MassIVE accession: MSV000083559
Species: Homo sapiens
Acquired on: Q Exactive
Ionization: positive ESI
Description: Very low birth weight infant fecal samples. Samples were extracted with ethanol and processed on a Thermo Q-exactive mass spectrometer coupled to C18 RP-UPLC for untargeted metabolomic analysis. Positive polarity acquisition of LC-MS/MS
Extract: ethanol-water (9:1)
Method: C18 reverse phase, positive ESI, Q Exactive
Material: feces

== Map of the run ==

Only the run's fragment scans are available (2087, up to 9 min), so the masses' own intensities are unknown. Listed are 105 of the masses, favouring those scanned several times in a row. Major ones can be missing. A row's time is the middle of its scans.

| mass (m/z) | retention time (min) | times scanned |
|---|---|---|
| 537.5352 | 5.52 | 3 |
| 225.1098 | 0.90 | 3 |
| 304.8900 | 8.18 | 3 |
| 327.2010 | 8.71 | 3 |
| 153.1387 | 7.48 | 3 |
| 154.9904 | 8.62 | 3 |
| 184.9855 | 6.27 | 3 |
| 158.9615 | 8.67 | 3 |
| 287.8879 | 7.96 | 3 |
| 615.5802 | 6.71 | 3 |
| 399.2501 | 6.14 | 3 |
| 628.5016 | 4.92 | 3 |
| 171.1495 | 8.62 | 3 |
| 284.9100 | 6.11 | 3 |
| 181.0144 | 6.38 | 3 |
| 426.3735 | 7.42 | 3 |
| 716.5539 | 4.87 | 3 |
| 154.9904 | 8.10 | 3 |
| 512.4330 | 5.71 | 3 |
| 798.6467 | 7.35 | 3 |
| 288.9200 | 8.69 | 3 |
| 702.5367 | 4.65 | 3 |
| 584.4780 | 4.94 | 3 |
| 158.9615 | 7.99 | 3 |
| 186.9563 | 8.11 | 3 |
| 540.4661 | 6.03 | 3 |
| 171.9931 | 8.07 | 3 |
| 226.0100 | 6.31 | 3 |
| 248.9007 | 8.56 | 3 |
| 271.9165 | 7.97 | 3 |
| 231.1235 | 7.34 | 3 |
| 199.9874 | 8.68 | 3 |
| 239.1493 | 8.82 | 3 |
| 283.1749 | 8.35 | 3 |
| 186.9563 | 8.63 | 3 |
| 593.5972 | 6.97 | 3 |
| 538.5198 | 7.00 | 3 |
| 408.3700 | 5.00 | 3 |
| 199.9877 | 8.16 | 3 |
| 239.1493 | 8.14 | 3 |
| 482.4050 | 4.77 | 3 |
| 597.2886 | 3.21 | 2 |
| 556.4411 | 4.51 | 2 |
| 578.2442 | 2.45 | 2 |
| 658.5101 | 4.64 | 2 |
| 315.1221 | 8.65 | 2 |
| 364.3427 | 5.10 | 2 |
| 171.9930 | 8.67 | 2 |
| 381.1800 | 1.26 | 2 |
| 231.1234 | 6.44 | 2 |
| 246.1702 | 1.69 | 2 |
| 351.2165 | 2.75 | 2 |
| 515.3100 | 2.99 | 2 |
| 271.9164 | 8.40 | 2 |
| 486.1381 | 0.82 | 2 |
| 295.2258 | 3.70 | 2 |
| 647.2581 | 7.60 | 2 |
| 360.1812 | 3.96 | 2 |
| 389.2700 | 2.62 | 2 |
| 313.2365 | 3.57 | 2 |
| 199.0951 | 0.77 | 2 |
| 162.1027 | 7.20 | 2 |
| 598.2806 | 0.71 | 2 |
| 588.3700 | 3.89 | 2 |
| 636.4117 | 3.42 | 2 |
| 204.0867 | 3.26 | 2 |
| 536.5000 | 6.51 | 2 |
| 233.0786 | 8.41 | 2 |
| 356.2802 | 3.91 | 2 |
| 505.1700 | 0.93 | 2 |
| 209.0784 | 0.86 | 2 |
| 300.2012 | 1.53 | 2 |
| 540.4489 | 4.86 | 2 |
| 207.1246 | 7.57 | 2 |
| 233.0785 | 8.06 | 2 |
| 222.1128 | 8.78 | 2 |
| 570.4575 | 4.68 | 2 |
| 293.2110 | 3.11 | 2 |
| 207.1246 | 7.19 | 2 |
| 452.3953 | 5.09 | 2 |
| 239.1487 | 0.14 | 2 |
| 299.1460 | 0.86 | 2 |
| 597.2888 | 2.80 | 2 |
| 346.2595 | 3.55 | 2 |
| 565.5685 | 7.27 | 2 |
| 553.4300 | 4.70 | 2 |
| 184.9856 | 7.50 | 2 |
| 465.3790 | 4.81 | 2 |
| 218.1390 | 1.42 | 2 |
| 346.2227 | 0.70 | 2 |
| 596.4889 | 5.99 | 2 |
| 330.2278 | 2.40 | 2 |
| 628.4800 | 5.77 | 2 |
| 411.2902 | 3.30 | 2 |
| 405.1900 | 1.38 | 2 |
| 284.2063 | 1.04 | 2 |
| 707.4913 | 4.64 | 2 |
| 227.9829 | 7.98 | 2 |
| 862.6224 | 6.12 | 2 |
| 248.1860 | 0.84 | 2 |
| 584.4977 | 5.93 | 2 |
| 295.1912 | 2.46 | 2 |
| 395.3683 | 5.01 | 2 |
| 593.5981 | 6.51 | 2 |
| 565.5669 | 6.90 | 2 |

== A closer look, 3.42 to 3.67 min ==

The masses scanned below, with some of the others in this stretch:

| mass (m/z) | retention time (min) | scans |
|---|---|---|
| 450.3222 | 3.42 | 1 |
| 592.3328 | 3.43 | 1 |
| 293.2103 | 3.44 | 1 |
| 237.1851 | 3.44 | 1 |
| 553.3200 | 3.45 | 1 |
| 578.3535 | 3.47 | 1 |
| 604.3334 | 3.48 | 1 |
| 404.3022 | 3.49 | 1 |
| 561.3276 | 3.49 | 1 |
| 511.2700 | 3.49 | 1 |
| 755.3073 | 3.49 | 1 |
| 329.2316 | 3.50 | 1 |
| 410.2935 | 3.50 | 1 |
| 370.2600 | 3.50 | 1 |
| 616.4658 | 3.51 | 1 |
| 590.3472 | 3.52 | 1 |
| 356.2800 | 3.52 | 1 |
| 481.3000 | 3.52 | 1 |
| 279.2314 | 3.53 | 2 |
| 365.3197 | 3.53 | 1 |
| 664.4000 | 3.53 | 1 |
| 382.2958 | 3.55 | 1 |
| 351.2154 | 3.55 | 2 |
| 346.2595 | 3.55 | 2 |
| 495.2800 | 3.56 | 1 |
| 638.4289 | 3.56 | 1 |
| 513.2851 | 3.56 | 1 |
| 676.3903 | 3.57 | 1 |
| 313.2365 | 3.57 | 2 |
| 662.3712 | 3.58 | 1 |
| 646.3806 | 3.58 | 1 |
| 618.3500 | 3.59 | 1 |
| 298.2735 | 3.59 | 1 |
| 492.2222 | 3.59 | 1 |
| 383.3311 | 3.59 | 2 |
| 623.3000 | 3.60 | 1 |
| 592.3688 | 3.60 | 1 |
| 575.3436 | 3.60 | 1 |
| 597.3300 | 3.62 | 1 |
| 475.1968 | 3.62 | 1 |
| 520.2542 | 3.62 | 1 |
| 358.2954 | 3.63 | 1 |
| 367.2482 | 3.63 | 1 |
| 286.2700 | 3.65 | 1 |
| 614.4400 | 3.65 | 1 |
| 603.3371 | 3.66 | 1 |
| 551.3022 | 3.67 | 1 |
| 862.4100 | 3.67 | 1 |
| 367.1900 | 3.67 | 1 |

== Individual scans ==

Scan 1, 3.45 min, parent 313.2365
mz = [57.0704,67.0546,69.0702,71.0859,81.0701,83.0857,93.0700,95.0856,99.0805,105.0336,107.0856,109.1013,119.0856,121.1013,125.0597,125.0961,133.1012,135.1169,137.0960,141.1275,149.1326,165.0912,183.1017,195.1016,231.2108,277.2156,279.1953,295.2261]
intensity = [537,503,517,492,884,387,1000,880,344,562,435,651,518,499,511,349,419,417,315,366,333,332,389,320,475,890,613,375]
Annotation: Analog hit: FA 18:2;O | [M+H-H2O]+ | delta +34.0055 | +H2O2. (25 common, 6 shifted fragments) Ion formula C18H33O4+. The scaffold is a hypothesis.
Fragment ions:
57.0704: C4H9+
67.0546: C5H7+
69.0702: C5H9+
71.0859: C5H11+
81.0701: C6H9+
83.0857: C6H11+
93.0700: C7H9+
95.0856: C7H11+
99.0805: C6H11O+
107.0856: C8H11+
109.1013: C8H13+
119.0856: C9H11+
125.0597: C7H9O2+
133.1012: C10H13+
135.1169: C10H15+
149.1326: C11H17+
165.0912: C10H13O2+
183.1017: C10H15O3+
277.2156: C18H29O2+ (2 H2O lost)
279.1953: C17H27O3+
295.2261: C18H31O3+ (H2O lost)

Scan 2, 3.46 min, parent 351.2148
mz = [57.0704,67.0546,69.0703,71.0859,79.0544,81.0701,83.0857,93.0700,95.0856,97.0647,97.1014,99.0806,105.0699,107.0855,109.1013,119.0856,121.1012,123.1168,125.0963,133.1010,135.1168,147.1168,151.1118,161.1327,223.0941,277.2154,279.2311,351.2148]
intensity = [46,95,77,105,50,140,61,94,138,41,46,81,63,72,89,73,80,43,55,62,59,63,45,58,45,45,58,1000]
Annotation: Precursor loses C2H2O3 to 277.2154. Small ions: 161.1327 C12H17+, 147.1168 C11H15+, 135.1168 C10H15+, 133.1010 C10H13+, 123.1168 C9H15+, 119.0856 C9H11+, 109.1013 C8H13+, 107.0855 C8H11+, 105.0699 C8H9+, 97.1014 C7H13+, 95.0856 C7H11+, 93.0700 C7H9+, 83.0857 C6H11+, 81.0701 C6H9+, 79.0544 C6H7+, 71.0859 C5H11+, 69.0703 C5H9+, 67.0546 C5H7+, 57.0704 C4H9+. Formula: undetermined. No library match.

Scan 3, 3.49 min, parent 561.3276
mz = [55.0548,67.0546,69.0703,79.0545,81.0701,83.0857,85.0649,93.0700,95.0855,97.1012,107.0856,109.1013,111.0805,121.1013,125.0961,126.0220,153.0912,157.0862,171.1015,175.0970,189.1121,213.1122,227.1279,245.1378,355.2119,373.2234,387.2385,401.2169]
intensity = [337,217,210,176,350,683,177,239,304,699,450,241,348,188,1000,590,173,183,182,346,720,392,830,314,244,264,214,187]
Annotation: Small ions: 157.0862 C8H13O3+, 109.1013 C8H13+, 107.0856 C8H11+, 97.1012 C7H13+, 95.0855 C7H11+, 93.0700 C7H9+, 83.0857 C6H11+, 81.0701 C6H9+, 79.0545 C6H7+, 69.0703 C5H9+, 67.0546 C5H7+, 55.0548 C4H7+. Formula: undetermined. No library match.

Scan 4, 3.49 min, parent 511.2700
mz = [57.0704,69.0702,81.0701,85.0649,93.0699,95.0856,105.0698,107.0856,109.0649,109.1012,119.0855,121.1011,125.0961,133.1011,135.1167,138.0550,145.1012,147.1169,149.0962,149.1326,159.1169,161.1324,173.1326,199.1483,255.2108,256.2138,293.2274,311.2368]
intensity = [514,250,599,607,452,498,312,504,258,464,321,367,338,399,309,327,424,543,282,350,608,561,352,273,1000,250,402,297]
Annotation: Candidate ion formulas, none certain: C30H39O7+ 0.59. Under C30H39O7+: fragments: 311.2368 C22H31O+, 293.2274 C22H29+, 255.2108 C19H27+, 199.1483 C15H19+, 173.1326 C13H17+, 161.1324 C12H17+, 159.1169 C12H15+, 149.1326 C11H17+, 149.0962 C10H13O+, 147.1169 C11H15+, 145.1012 C11H13+, 135.1167 C10H15+, 133.1011 C10H13+, 125.0961 C8H13O+, 119.0855 C9H11+, 109.1012 C8H13+, 109.0649 C7H9O+, 107.0856 C8H11+, 105.0698 C8H9+, 95.0856 C7H11+, 93.0699 C7H9+, 85.0649 C5H9O+, 81.0701 C6H9+, 69.0702 C5H9+, 57.0704 C4H9+. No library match.

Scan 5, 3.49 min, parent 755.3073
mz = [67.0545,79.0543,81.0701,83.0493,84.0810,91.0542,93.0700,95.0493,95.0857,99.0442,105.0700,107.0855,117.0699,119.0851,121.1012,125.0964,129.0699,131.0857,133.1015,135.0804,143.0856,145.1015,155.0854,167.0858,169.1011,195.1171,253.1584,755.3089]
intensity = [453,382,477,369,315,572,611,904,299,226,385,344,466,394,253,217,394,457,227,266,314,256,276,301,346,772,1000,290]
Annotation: Candidate ion formulas, none certain: C31H51N2O19+ 0.77. Under C31H51N2O19+: peaks explained: 253.1584 C18H21O+, 195.1171 C15H15+, 169.1011 C13H13+, 167.0858 C13H11+, 155.0854 C12H11+, 145.1015 C11H13+, 143.0856 C11H11+, 135.0804 C9H11O+, 133.1015 C10H13+, 131.0857 C10H11+, 129.0699 C10H9+, 125.0964 C8H13O+, 119.0851 C9H11+, 117.0699 C9H9+, 107.0855 C8H11+, 105.0700 C8H9+, 99.0442 C5H7O2+, 95.0857 C7H11+, 95.0493 C6H7O+, 93.0700 C7H9+, 91.0542 C7H7+, 84.0810 C5H10N+, 83.0493 C5H7O+, 81.0701 C6H9+, 79.0543 C6H7+, 67.0545 C5H7+. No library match.

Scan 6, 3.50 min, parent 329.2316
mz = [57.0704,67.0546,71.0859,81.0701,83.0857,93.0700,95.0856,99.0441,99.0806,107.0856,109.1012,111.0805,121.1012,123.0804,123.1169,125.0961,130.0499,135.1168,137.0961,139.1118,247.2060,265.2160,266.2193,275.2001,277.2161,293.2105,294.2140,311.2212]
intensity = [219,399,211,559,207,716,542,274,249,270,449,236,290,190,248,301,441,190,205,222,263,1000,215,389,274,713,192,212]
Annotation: C18H33O5+; most likely C18H32O5 as [M+H]+. No structure assigned. Estimated probability 0.90.
Fragment ions:
57.0704: C4H9+
67.0546: C5H7+
71.0859: C5H11+
81.0701: C6H9+
83.0857: C6H11+
93.0700: C7H9+
95.0856: C7H11+
99.0441: C5H7O2+
99.0806: C6H11O+
107.0856: C8H11+
109.1012: C8H13+
111.0805: C7H11O+
123.0804: C8H11O+
123.1169: C9H15+
125.0961: C8H13O+
135.1168: C10H15+
137.0961: C9H13O+
139.1118: C9H15O+
247.2060: C17H27O+
265.2160: C17H29O2+ (CH2O2 + H2O lost)
275.2001: C18H27O2+ (3 H2O lost)
293.2105: C18H29O3+ (2 H2O lost)
311.2212: C18H31O4+ (H2O lost)

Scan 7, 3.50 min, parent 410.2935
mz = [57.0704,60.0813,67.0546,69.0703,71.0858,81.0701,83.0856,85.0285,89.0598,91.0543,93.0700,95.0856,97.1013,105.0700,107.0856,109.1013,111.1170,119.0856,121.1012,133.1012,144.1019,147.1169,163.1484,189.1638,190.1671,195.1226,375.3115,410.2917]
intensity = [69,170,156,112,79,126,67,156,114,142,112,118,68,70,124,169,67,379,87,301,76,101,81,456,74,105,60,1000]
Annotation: C23H40NO5+; most likely C23H39NO5 as [M+H]+. No structure assigned. Estimated probability 0.80.
Fragment ions:
57.0704: C4H9+
60.0813: C3H10N+
67.0546: C5H7+
69.0703: C5H9+
71.0858: C5H11+
81.0701: C6H9+
83.0856: C6H11+
85.0285: C4H5O2+
91.0543: C7H7+
93.0700: C7H9+
95.0856: C7H11+
97.1013: C7H13+
105.0700: C8H9+
107.0856: C8H11+
109.1013: C8H13+
111.1170: C8H15+
119.0856: C9H11+
133.1012: C10H13+
144.1019: C7H14NO2+
147.1169: C11H15+
163.1484: C12H19+
189.1638: C14H21+
195.1226: C8H19O5+
410.2917: C23H40NO5+ (precursor)

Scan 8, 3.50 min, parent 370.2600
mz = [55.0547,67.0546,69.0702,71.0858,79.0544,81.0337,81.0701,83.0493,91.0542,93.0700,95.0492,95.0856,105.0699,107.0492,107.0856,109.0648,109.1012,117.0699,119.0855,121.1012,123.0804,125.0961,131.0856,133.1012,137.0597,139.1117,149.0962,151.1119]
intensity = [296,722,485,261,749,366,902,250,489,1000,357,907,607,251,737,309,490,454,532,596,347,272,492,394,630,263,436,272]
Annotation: C20H36NO5+; most likely C20H32O5 as [M+NH4]+. No structure assigned. Estimated probability 0.95.
Ranked candidates for C20H32O5 [M+NH4]+:
0.11 PGI2, CCCCCC(O)C=CC1C(O)CC2OC(=CCCCC(=O)O)CC21
0.07 Thromboxane A2, CCCCCC(O)C=CC1OC2CC(O2)C1CC=CCCCC(=O)O
0.82 none of these
Fragment ions:
55.0547: C4H7+
67.0546: C5H7+
69.0702: C5H9+
71.0858: C5H11+
79.0544: C6H7+
81.0337: C5H5O+
81.0701: C6H9+
83.0493: C5H7O+
91.0542: C7H7+
93.0700: C7H9+
95.0492: C6H7O+
95.0856: C7H11+
105.0699: C8H9+
107.0492: C7H7O+
107.0856: C8H11+
109.0648: C7H9O+
109.1012: C8H13+
117.0699: C9H9+
119.0855: C9H11+
123.0804: C8H11O+
125.0961: C8H13O+
131.0856: C10H11+
133.1012: C10H13+
137.0597: C8H9O2+
139.1117: C9H15O+
149.0962: C10H13O+
151.1119: C10H15O+

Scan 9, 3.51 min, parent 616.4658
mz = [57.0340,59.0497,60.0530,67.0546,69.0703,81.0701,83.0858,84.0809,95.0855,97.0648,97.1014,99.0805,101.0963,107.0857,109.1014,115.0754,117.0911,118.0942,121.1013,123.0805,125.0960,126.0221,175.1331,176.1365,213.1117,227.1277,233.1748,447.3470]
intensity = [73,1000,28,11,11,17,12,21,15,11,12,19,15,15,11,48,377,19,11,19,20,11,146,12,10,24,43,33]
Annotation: [M+NH4]+ of C30H62O11, probably PPG (10), CC(O)COC(C)COC(C)COC(C)COC(C)COC(C)COC(C)COC(C)COC(C)COC(C)CO. Estimated probability 0.81.
Ranked candidates for C30H62O11 [M+NH4]+:
0.81 PPG (10), CC(O)COC(C)COC(C)COC(C)COC(C)COC(C)COC(C)COC(C)COC(C)COC(C)CO
0.06 CC(O)COC(C)COC(C)COC(C)COC(C)COCC(C)OCC(C)OCC(C)OCC(C)OCC(C)O
0.13 none of these
Fragment ions:
57.0340: C3H5O+
59.0497: C3H7O+
115.0754: C6H11O2+
117.0911: C6H13O2+
175.1331: C9H19O3+
233.1748: C12H25O4+

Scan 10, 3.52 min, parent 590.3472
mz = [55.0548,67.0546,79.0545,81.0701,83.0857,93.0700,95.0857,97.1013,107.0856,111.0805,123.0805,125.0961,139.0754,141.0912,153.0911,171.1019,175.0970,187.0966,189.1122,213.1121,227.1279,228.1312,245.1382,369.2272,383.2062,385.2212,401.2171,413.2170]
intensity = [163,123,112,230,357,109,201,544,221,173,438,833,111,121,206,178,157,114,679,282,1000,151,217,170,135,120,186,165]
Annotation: Small ions: 107.0856 C8H11+, 97.1013 C7H13+, 95.0857 C7H11+, 93.0700 C7H9+, 83.0857 C6H11+, 81.0701 C6H9+, 79.0545 C6H7+, 67.0546 C5H7+, 55.0548 C4H7+. Candidate ion formulas, none certain: C29H53NO9P+ 0.19; C28H52N3O8S+ 0.09. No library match.

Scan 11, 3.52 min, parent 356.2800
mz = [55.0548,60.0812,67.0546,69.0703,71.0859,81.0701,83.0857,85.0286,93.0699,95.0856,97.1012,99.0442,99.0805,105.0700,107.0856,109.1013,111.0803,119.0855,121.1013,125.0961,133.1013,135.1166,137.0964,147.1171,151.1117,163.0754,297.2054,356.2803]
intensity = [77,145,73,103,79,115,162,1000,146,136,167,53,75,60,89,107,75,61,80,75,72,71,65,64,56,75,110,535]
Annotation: [M+H]+ of CAR 13:1, C20H37NO4 (rule-based lipid annotation). Double-bond position and branching are not determined.
Fragment ions:
55.0548: C4H7+
60.0812: C3H10N+
67.0546: C5H7+
69.0703: C5H9+
71.0859: C5H11+
81.0701: C6H9+
83.0857: C6H11+
85.0286: C4H5O2+
93.0699: C7H9+
95.0856: C7H11+
97.1012: C7H13+
99.0442: C5H7O2+
99.0805: C6H11O+
105.0700: C8H9+
107.0856: C8H11+
109.1013: C8H13+
111.0803: C7H11O+
119.0855: C9H11+
125.0961: C8H13O+
133.1013: C10H13+
135.1166: C10H15+
137.0964: C9H13O+
147.1171: C11H15+
151.1117: C10H15O+
163.0754: C10H11O2+
297.2054: C17H29O4+ (C3H9N lost)
356.2803: C20H38NO4+ (precursor)

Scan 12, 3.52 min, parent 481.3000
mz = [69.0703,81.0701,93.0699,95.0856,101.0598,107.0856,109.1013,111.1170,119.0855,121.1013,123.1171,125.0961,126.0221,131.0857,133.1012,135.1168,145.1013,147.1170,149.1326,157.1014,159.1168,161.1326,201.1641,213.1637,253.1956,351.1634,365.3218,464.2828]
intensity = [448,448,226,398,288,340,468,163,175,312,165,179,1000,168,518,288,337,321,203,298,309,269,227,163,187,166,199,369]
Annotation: C27H45O5S+; most likely C27H48O7S as [M+H-2H2O]+. No structure assigned. A better scan would help confirm this. Estimated probability 0.82.
Fragment ions:
69.0703: C5H9+
81.0701: C6H9+
93.0699: C7H9+
95.0856: C7H11+
101.0598: C5H9O2+
107.0856: C8H11+
109.1013: C8H13+
111.1170: C8H15+
119.0855: C9H11+
123.1171: C9H15+
125.0961: C8H13O+
131.0857: C10H11+
133.1012: C10H13+
135.1168: C10H15+
145.1013: C11H13+
147.1170: C11H15+
149.1326: C11H17+
157.1014: C12H13+
159.1168: C12H15+
161.1326: C12H17+
201.1641: C15H21+
213.1637: C16H21+
253.1956: C19H25+
351.1634: C19H27O4S+
365.3218: C24H45S+

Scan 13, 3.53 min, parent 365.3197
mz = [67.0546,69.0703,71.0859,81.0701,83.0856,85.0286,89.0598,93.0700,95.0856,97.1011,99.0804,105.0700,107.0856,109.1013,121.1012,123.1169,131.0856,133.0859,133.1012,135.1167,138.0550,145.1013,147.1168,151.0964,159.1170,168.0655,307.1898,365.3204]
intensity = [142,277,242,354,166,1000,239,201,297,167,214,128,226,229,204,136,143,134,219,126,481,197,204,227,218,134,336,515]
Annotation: Composition C27H41+; not identified further. This ion alone may not settle the call. Estimated probability 0.94.
Fragment ions:
67.0546: C5H7+
69.0703: C5H9+
71.0859: C5H11+
81.0701: C6H9+
83.0856: C6H11+
93.0700: C7H9+
95.0856: C7H11+
97.1011: C7H13+
105.0700: C8H9+
107.0856: C8H11+
109.1013: C8H13+
123.1169: C9H15+
131.0856: C10H11+
133.1012: C10H13+
135.1167: C10H15+
145.1013: C11H13+
147.1168: C11H15+
159.1170: C12H15+
365.3204: C27H41+ (precursor)

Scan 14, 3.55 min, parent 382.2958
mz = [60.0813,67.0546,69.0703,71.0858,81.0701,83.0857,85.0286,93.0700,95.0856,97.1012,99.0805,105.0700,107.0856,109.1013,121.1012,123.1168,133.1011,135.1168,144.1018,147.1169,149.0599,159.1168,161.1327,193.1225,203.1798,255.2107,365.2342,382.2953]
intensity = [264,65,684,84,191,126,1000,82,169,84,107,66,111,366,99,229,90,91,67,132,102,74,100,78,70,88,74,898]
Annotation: Composition C22H40NO4+; not identified further. Estimated probability 1.00.
Fragment ions:
60.0813: C3H10N+
67.0546: C5H7+
69.0703: C5H9+
71.0858: C5H11+
81.0701: C6H9+
83.0857: C6H11+
85.0286: C4H5O2+
93.0700: C7H9+
95.0856: C7H11+
97.1012: C7H13+
99.0805: C6H11O+
105.0700: C8H9+
107.0856: C8H11+
109.1013: C8H13+
123.1168: C9H15+
133.1011: C10H13+
135.1168: C10H15+
144.1018: C7H14NO2+
147.1169: C11H15+
149.0599: C9H9O2+
159.1168: C12H15+
161.1327: C12H17+
193.1225: C12H17O2+
203.1798: C15H23+
255.2107: C19H27+
382.2953: C22H40NO4+ (precursor)

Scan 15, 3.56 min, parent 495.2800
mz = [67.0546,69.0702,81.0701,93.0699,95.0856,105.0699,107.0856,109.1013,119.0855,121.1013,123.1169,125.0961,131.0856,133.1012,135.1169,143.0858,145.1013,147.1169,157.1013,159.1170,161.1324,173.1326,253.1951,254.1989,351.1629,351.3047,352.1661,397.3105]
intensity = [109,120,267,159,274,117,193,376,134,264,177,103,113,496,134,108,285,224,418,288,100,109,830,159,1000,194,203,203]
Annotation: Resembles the [M+H]+ spectrum of diosgenin (CC1CCC2(OC1)OC1CC3C4CC=C5CC(O)CCC5(C)C4CCC3(C)C1C2C, m/z 415.3207); the precursor differs by +O3S. 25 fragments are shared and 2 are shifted. Likely C27H42O6S, observed as [M+H]+. The link is tentative.
Fragment ions:
81.0701: C6H9+
93.0699: C7H9+
95.0856: C7H11+
105.0699: C8H9+
107.0856: C8H11+
109.1013: C8H13+
119.0855: C9H11+
123.1169: C9H15+
131.0856: C10H11+
133.1012: C10H13+
135.1169: C10H15+
143.0858: C11H11+
145.1013: C11H13+
147.1169: C11H15+
157.1013: C12H13+
159.1170: C12H15+
173.1326: C13H17+
253.1951: C19H25+
351.1629: C19H27O4S+

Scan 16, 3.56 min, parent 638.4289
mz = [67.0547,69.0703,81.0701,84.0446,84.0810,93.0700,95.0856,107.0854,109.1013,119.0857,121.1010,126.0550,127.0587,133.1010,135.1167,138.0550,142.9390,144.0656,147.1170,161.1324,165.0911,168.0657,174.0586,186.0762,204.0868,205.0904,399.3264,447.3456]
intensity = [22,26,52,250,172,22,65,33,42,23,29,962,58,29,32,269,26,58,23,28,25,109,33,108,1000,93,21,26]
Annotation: Composition C35H60NO9+; not identified further. Estimated probability 0.95.
Fragment ions:
81.0701: C6H9+
84.0446: C4H6NO+
84.0810: C5H10N+
95.0856: C7H11+
109.1013: C8H13+
126.0550: C6H8NO2+
138.0550: C7H8NO2+
144.0656: C6H10NO3+
168.0657: C8H10NO3+
186.0762: C8H12NO4+
204.0868: C8H14NO5+

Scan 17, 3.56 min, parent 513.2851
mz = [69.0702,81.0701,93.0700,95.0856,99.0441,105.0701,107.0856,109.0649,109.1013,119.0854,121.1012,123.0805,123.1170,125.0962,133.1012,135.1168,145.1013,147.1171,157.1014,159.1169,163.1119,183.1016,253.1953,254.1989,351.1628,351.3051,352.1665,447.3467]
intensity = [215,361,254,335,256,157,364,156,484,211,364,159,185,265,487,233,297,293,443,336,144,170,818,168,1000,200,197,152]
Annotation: Best ion formula, uncertain: C30H41O7+. Estimated probability 0.56.
Fragment ions:
69.0702: C5H9+
81.0701: C6H9+
93.0700: C7H9+
95.0856: C7H11+
99.0441: C5H7O2+
105.0701: C8H9+
107.0856: C8H11+
109.0649: C7H9O+
109.1013: C8H13+
119.0854: C9H11+
123.0805: C8H11O+
123.1170: C9H15+
125.0962: C8H13O+
133.1012: C10H13+
135.1168: C10H15+
145.1013: C11H13+
147.1171: C11H15+
157.1014: C12H13+
159.1169: C12H15+
163.1119: C11H15O+
183.1016: C10H15O3+
253.1953: C19H25+
351.3051: C26H39+

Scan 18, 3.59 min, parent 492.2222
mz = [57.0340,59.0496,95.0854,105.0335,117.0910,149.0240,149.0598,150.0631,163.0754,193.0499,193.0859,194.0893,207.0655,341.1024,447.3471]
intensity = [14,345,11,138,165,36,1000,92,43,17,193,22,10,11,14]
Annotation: C25H34NO9+; most likely C25H30O9 as [M+NH4]+. No structure assigned. Estimated probability 0.97.
Fragment ions:
59.0496: C3H7O+
105.0335: C7H5O+
117.0910: C6H13O2+
149.0598: C9H9O2+
163.0754: C10H11O2+
193.0859: C11H13O3+

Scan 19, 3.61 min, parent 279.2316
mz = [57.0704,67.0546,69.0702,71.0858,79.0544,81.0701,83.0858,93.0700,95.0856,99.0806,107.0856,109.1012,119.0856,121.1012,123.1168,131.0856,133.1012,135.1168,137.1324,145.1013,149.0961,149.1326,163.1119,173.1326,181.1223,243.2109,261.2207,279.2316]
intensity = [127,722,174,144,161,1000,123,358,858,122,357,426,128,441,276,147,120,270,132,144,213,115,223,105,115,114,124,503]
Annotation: Composition C18H31O2+; not identified further. Estimated probability 1.00.
Fragment ions:
57.0704: C4H9+
67.0546: C5H7+
69.0702: C5H9+
71.0858: C5H11+
79.0544: C6H7+
81.0701: C6H9+
83.0858: C6H11+
93.0700: C7H9+
95.0856: C7H11+
99.0806: C6H11O+
107.0856: C8H11+
109.1012: C8H13+
119.0856: C9H11+
123.1168: C9H15+
131.0856: C10H11+
133.1012: C10H13+
135.1168: C10H15+
137.1324: C10H17+
145.1013: C11H13+
149.0961: C10H13O+
149.1326: C11H17+
163.1119: C11H15O+
181.1223: C11H17O2+ (C7H14 lost)
243.2109: C18H27+ (2 H2O lost)
261.2207: C18H29O+ (H2O lost)
279.2316: C18H31O2+ (precursor)

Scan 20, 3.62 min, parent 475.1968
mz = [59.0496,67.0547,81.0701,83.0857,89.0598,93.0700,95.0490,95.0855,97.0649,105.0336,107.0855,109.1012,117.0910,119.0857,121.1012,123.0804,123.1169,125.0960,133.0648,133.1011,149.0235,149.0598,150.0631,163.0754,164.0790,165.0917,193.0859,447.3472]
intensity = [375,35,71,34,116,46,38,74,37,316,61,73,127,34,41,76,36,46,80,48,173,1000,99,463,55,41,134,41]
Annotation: Appears at about the same time as scan 18, and the two masses fit one molecule, C25H30O9, as [M+NH4]+ there and [M+H]+ here. [M+H]+ of C25H30O9; a weak lead is O=C(OCCOCCOCCOCCOCCOC(=O)c1ccccc1)C(=O)c1ccccc1 or something close to it. Estimated probability 0.50.
Ranked candidates for C25H30O9 [M+H]+:
0.16 O=C(OCCOCCOCCOCCOCCOC(=O)c1ccccc1)C(=O)c1ccccc1
0.84 none of these
Fragment ions:
59.0496: C3H7O+
81.0701: C6H9+
89.0598: C4H9O2+
93.0700: C7H9+
95.0855: C7H11+
105.0336: C7H5O+
107.0855: C8H11+
109.1012: C8H13+
117.0910: C6H13O2+
123.0804: C8H11O+
125.0960: C8H13O+
133.0648: C9H9O+
133.1011: C10H13+
149.0235: C8H5O3+
149.0598: C9H9O2+
163.0754: C10H11O2+
165.0917: C10H13O2+
193.0859: C11H13O3+

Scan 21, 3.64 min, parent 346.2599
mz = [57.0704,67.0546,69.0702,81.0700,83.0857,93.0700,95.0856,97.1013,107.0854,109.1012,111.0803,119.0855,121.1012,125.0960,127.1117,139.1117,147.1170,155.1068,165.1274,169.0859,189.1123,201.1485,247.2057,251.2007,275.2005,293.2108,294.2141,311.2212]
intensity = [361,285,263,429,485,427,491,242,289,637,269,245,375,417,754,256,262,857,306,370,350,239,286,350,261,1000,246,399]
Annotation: Appears at about the same time as scan 6, and the two masses fit one molecule, C18H32O5, as [M+H]+ there and [M+NH4]+ here. So this ion is probably C18H36NO5+.
Fragment ions:
57.0704: C4H9+
67.0546: C5H7+
69.0702: C5H9+
81.0700: C6H9+
83.0857: C6H11+
93.0700: C7H9+
95.0856: C7H11+
97.1013: C7H13+
107.0854: C8H11+
109.1012: C8H13+
111.0803: C7H11O+
119.0855: C9H11+
125.0960: C8H13O+
127.1117: C8H15O+
139.1117: C9H15O+
147.1170: C11H15+
155.1068: C9H15O2+
165.1274: C11H17O+
169.0859: C9H13O3+
189.1123: C9H17O4+
201.1485: C11H21O3+
247.2057: C17H27O+
251.2007: C16H27O2+
275.2005: C18H27O2+
293.2108: C18H29O3+ (2 H2O + NH3 lost)
311.2212: C18H31O4+ (H2O + NH3 lost)

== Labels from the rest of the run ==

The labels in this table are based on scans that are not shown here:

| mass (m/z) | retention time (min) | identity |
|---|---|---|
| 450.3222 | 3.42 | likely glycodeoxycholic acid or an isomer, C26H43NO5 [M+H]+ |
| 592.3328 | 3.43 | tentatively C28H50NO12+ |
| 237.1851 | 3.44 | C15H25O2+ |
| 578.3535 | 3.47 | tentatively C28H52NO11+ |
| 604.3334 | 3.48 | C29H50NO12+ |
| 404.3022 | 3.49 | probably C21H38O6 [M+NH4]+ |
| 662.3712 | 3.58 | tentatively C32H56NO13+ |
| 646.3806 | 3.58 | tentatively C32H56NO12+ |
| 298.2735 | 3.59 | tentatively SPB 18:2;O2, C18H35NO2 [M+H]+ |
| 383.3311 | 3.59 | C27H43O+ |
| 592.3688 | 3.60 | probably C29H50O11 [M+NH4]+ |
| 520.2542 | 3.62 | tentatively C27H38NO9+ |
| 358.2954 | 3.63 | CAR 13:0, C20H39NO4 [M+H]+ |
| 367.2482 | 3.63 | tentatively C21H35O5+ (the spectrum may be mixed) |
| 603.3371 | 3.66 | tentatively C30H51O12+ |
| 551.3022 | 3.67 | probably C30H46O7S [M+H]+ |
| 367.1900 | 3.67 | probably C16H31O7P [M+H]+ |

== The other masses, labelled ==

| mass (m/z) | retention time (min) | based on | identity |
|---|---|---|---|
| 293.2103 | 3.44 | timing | probably [M+H-2H2O]+ of the molecule that gives 329.2316 (C18H32O5) |
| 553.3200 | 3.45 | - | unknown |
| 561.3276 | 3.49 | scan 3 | unknown |
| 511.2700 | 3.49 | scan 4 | unknown |
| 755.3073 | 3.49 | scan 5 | unknown |
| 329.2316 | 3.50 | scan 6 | probably C18H32O5 [M+H]+ |
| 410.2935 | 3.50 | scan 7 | probably C23H39NO5 [M+H]+ |
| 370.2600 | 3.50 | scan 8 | probably C20H32O5 [M+NH4]+ |
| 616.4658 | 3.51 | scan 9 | likely PPG (10), C30H62O11 [M+NH4]+, usually a lab contaminant |
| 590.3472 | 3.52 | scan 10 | unknown |
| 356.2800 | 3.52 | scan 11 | CAR 13:1, C20H37NO4 [M+H]+ |
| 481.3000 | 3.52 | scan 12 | probably C27H48O7S [M+H-2H2O]+ |
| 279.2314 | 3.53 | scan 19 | C18H31O2+ |
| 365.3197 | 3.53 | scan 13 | probably C27H41+ |
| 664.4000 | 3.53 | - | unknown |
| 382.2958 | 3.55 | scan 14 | C22H40NO4+ |
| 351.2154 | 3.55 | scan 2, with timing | probably [M+Na]+ of the molecule that gives 329.2316 (C18H32O5) |
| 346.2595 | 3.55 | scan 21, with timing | probably [M+NH4]+ of the molecule that gives 329.2316 (C18H32O5) |
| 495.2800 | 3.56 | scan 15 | probably C27H42O6S [M+H]+ |
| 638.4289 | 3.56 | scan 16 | C35H60NO9+ |
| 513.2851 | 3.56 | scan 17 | tentatively C30H41O7+ |
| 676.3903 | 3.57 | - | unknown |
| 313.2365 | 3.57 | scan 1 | C18H33O4+ |
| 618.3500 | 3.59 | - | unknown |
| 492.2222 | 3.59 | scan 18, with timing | probably [M+NH4]+ of the molecule that gives 475.1968 (C25H30O9), usually a lab contaminant |
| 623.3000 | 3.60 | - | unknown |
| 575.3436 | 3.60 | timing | probably [M+H]+ of the molecule that gives 592.3688 (C29H50O11) |
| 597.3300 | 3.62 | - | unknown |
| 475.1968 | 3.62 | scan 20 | tentatively O=C(OCCOCCOCCOCCOCCOC(=O)c1ccccc1)C(=O)c1ccccc1 or an isomer, C25H30O9 [M+H]+, usually a lab contaminant |
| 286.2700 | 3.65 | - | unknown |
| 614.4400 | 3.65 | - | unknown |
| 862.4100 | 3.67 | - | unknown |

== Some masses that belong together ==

- At 3.50 min, 4 masses probably come from one molecule, C18H32O5: 329.2316 [M+H]+, 351.2154 [M+Na]+, 346.2595 [M+NH4]+ and 293.2103 [M+H-2H2O]+.
- At 3.60 min, 2 masses probably come from one molecule, C29H50O11: 592.3688 [M+NH4]+ and 575.3436 [M+H]+.
- At 3.62 min, 2 masses probably come from one molecule, tentatively O=C(OCCOCCOCCOCCOCCOC(=O)c1ccccc1)C(=O)c1ccccc1 or an isomer (C25H30O9), usually a lab contaminant: 475.1968 [M+H]+ and 492.2222 [M+NH4]+.